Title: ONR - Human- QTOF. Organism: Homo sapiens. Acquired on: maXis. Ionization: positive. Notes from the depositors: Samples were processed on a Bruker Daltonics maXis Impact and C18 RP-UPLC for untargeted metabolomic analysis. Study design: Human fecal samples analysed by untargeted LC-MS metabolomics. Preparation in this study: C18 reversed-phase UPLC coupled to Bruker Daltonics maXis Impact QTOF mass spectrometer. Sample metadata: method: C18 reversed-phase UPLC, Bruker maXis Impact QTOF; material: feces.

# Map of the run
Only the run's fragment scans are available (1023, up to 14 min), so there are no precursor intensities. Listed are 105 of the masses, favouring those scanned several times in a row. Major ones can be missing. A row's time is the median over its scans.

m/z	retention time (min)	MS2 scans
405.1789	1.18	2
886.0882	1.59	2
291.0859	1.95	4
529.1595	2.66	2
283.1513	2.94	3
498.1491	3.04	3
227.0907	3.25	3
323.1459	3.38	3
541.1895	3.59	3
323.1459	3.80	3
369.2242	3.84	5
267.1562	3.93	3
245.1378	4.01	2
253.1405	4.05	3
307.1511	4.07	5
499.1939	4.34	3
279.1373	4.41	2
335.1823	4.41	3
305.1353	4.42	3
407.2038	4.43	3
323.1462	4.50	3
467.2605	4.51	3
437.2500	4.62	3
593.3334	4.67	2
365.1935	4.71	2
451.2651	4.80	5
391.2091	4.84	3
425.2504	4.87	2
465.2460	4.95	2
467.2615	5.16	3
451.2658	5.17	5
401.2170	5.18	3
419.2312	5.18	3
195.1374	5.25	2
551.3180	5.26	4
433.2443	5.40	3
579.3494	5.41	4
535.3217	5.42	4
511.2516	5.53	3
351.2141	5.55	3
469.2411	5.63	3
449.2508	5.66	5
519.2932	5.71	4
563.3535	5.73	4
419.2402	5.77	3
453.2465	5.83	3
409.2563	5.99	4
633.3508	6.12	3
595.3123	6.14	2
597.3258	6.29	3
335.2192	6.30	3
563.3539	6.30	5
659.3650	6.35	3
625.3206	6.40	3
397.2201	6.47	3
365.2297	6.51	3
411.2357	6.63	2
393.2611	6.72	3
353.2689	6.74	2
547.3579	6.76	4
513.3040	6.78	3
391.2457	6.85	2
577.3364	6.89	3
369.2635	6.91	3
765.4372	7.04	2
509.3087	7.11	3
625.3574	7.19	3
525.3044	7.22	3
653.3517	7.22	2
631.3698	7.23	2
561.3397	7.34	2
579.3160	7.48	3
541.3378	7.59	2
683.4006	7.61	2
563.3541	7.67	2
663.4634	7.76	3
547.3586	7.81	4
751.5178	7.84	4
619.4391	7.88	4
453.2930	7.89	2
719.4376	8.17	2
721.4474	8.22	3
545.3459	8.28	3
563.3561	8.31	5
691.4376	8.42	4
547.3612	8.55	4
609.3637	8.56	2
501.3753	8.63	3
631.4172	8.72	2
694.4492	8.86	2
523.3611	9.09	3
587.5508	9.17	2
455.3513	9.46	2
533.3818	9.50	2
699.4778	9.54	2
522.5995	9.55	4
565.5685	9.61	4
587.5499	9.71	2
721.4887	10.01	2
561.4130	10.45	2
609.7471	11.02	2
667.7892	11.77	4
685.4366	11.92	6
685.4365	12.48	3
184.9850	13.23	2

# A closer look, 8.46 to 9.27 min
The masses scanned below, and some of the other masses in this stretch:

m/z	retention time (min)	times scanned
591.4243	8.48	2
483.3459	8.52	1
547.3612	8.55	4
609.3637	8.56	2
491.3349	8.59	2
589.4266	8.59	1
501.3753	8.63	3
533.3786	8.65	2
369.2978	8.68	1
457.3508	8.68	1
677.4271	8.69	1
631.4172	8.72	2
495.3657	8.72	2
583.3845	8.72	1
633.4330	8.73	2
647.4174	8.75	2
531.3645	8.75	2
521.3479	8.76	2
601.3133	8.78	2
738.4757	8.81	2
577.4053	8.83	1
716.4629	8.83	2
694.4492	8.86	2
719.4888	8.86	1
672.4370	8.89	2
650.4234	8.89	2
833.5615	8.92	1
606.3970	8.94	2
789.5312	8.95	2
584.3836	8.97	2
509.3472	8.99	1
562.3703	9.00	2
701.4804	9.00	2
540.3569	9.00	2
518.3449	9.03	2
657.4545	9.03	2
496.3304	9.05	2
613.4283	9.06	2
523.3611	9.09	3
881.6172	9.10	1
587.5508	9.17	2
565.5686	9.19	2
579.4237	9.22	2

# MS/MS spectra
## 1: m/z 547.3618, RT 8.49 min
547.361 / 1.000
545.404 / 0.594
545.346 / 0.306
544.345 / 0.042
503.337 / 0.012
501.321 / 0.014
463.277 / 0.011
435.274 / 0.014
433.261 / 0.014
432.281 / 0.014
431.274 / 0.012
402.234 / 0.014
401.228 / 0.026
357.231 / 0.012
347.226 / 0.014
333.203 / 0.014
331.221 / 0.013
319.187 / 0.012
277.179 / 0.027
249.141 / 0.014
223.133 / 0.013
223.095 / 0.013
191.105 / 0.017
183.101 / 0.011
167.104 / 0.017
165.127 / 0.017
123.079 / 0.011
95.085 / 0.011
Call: Tentative composition C30H52NaO7+. This scan alone may not settle the call.

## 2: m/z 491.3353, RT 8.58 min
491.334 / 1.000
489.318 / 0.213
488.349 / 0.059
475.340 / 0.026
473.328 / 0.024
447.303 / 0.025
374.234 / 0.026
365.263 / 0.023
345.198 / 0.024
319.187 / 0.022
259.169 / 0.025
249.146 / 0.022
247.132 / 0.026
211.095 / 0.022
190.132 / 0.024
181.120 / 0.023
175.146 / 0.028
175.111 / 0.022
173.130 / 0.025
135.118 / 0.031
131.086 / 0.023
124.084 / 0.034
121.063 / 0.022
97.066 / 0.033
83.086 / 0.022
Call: Tentative composition C27H48NaO6+. This scan alone may not settle the call.

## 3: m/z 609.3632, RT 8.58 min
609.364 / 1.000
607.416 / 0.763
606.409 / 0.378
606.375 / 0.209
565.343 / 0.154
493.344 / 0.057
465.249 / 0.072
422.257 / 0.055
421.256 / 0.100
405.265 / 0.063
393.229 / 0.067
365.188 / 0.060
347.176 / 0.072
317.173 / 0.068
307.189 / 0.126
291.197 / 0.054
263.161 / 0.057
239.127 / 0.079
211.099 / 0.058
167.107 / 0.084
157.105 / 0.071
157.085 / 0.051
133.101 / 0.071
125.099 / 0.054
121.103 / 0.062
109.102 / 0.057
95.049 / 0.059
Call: Fragments with one fitting formula: 133.101 C10H13+, 109.102 C8H13+.

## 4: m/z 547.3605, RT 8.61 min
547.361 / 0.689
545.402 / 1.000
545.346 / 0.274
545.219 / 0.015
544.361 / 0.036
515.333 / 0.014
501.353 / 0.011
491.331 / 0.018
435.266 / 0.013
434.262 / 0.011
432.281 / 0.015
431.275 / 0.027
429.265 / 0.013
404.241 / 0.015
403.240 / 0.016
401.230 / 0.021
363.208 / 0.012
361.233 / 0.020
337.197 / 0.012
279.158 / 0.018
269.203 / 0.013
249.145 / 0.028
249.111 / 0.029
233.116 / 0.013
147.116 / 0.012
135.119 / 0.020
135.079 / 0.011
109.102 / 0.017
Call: Tentative composition C30H52NaO7+. This scan alone may not settle the call.

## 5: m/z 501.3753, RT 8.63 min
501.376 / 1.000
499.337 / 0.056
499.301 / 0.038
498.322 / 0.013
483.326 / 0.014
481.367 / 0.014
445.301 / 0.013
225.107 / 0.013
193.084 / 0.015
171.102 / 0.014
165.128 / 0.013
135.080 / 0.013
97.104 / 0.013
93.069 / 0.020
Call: Fragments with one fitting formula: 165.128 C11H17O+, 135.080 C9H11O+, 93.069 C7H9+.

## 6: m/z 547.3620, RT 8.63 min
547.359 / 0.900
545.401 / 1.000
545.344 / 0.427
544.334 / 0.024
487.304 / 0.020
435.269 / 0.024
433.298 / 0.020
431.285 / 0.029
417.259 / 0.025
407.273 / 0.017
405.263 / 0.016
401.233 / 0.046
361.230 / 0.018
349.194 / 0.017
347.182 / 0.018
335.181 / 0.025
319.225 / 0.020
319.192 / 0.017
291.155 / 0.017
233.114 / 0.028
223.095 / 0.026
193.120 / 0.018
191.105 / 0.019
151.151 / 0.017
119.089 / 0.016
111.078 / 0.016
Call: Tentative composition C30H52NaO7+. This scan alone may not settle the call.

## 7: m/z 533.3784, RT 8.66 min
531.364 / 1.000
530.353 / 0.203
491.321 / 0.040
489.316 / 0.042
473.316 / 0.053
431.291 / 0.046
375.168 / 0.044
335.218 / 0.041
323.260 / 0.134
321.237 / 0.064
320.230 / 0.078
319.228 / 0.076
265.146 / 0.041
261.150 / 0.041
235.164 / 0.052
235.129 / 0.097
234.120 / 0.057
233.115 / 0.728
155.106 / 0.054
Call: Tentative composition C30H54NaO6+.

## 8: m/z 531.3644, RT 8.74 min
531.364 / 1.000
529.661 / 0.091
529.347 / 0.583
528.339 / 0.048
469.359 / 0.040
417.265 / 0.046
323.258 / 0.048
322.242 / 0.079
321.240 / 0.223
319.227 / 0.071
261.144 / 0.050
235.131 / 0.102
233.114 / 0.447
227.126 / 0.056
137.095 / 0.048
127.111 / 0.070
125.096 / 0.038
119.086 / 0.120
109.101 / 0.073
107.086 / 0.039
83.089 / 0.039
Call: Likely formula C30H52O6 ([M+Na]+, ion C30H52NaO6+).
Peaks:
107.086 C8H11+
109.101 C8H13+
119.086 C9H11+
125.096 C8H13O+
127.111 C8H15O+
137.095 C9H13O+
233.114 C12H18NaO3+
235.131 C12H20NaO3+
319.227 C20H31O3+
321.240 C18H34NaO3+
323.258 C20H35O3+
531.364 precursor

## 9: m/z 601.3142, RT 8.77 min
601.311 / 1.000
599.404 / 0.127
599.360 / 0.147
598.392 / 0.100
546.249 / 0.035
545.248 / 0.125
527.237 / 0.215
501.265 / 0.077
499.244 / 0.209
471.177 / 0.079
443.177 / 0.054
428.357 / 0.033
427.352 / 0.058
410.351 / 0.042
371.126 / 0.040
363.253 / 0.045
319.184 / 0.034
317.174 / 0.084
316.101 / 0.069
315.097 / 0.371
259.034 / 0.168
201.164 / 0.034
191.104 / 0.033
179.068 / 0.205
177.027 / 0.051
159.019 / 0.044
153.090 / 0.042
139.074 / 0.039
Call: Likely formula C28H51O10P ([M+Na]+, ion C28H51NaO10P+). This scan alone may not settle the call.
Peaks:
139.074 C8H11O2+
153.090 C9H13O2+
179.068 C8H12NaO3+
191.104 C10H16NaO2+
201.164 C15H21+
259.034 C8H13NaO6P+
315.097 C12H21NaO6P+
317.174 C19H25O4+
363.253 C22H35O4+
410.351 C27H47NaO+•
427.352 C27H48NaO2+
527.237 C24H41NaO9P+
545.248 C24H43NaO10P+
601.311 precursor

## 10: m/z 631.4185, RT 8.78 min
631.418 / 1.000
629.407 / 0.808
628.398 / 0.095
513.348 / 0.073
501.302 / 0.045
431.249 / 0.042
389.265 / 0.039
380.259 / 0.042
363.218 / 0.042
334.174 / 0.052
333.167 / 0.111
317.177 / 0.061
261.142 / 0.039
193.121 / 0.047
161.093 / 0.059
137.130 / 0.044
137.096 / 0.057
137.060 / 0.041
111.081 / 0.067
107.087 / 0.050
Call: Fragments with one fitting formula: 137.096 C9H13O+, 137.060 C8H9O2+, 111.081 C7H11O+.

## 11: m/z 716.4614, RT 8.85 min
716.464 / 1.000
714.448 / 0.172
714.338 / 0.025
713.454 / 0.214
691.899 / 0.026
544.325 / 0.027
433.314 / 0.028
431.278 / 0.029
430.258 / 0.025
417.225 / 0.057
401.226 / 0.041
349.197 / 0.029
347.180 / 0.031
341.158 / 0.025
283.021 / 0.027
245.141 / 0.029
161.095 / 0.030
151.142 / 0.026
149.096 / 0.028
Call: Tentative composition C34H70NO12S+. This scan alone may not settle the call.

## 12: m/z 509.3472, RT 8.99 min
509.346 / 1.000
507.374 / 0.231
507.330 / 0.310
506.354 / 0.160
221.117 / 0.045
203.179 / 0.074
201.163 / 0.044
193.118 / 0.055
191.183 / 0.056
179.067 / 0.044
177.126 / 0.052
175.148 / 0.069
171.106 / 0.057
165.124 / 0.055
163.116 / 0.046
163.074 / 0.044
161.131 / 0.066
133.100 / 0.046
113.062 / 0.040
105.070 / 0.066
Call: Tentative composition C27H50NaO7+. This scan alone may not settle the call.

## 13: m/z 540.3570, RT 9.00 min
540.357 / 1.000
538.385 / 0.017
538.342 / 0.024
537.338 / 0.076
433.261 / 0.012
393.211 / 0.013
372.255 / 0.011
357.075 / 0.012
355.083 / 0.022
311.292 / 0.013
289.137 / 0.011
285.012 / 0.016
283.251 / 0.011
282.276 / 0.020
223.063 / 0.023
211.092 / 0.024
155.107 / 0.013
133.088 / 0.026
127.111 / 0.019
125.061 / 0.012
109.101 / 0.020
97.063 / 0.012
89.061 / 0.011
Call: Tentative composition C26H54NO8S+. This scan alone may not settle the call.

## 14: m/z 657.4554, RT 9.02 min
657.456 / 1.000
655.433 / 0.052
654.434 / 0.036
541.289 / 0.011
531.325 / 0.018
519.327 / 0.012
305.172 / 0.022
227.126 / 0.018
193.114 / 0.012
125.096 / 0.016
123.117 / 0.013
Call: Fragments with one fitting formula: 125.096 C8H13O+, 123.117 C9H15+.

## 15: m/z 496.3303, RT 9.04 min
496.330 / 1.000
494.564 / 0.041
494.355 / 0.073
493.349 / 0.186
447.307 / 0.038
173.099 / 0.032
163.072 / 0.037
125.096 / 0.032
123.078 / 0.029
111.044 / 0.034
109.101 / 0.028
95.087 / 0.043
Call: Fragments with one fitting formula: 125.096 C8H13O+, 109.101 C8H13+.

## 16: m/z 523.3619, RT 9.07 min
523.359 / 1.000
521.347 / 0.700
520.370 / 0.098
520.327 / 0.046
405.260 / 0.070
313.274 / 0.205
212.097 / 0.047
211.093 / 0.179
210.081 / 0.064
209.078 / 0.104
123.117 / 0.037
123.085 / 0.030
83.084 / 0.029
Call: Tentative composition C28H52NaO7+.

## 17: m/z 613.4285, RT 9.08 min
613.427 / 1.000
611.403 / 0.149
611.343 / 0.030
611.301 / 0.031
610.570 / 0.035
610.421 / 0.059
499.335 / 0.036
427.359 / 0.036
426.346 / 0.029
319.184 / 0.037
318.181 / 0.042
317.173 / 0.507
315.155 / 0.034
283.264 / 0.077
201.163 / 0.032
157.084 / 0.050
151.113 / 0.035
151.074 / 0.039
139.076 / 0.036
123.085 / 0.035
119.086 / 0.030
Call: Likely formula C32H62O9 ([M+Na]+, ion C32H62NaO9+). Another ion of the same compound would help confirm this.
Peaks:
119.086 C9H11+
139.076 C8H11O2+
201.163 C15H21+
613.427 precursor

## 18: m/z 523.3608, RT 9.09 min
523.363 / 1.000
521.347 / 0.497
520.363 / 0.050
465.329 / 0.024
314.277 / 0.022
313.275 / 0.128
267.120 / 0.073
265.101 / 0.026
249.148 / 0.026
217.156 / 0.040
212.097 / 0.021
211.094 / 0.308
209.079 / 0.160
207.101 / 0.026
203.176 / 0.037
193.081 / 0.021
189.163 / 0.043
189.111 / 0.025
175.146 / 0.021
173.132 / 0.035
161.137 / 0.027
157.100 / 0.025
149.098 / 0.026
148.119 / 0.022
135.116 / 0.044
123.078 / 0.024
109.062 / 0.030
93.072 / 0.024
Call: Fragments with one fitting formula: 173.132 C13H17+, 135.116 C10H15+.

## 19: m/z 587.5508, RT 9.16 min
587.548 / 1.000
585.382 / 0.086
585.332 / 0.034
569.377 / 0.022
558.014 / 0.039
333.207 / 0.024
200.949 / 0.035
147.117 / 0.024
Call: The ion is C36H72N2NaO2+. Another ion of the same compound would help confirm this.

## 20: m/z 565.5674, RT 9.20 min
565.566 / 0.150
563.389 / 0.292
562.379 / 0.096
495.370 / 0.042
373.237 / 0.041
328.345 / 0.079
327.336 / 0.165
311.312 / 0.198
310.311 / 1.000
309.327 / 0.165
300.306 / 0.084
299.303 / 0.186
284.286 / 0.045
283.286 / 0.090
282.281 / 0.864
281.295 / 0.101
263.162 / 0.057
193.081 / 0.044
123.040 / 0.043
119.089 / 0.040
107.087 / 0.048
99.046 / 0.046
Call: Likely formula C36H72N2O2 ([M+H]+, ion C36H73N2O2+).

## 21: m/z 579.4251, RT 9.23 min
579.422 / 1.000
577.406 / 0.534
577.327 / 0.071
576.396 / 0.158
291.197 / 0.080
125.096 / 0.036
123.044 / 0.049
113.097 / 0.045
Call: Fragments with one fitting formula: 125.096 C8H13O+, 123.044 C7H7O2+.

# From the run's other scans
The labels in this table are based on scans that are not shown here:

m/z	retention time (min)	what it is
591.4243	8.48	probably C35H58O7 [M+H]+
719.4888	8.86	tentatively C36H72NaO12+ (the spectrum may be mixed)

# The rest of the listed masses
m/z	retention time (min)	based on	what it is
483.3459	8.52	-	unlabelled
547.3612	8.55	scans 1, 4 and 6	tentatively C30H52NaO7+
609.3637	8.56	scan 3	unlabelled
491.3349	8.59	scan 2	tentatively C27H48NaO6+
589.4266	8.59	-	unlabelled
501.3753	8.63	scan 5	unlabelled
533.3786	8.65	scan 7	tentatively C30H54NaO6+
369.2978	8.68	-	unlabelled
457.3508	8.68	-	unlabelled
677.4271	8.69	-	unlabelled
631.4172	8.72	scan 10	unlabelled
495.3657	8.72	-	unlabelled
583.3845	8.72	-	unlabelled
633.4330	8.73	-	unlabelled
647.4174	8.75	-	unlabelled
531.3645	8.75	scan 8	probably C30H52O6 [M+Na]+
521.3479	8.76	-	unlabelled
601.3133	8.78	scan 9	probably C28H51O10P [M+Na]+
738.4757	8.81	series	likely an ethoxylated polymer, in a series with steps of C2H4O
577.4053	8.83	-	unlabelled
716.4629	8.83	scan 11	tentatively C34H70NO12S+, in a PEG-type series, so probably a contaminant
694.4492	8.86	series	likely an ethoxylated polymer, in a series with steps of C2H4O
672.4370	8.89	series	likely an ethoxylated polymer, in a series with steps of C2H4O
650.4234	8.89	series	likely an ethoxylated polymer, in a series with steps of C2H4O
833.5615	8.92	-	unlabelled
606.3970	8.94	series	likely an ethoxylated polymer, in a series with steps of C2H4O
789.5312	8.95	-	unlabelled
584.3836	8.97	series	likely an ethoxylated polymer, in a series with steps of C2H4O
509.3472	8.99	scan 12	tentatively C27H50NaO7+
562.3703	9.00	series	likely an ethoxylated polymer, in a series with steps of C2H4O
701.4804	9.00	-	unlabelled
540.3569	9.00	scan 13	tentatively C26H54NO8S+, in a PEG-type series, so probably a contaminant
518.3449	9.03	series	likely an ethoxylated polymer, in a series with steps of C2H4O
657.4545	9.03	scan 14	unlabelled
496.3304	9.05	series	likely an ethoxylated polymer, in a series with steps of C2H4O
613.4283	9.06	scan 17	probably C32H62O9 [M+Na]+
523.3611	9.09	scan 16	tentatively C28H52NaO7+
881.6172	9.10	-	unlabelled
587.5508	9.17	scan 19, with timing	probably [M+Na]+ of the molecule that gives 565.5686 (C36H72N2O2)
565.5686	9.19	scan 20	probably C36H72N2O2 [M+H]+
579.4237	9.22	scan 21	unlabelled

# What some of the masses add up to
- At 9.19 min, 2 masses probably come from one molecule, C36H72N2O2: 565.5686 [M+H]+ and 587.5508 [M+Na]+.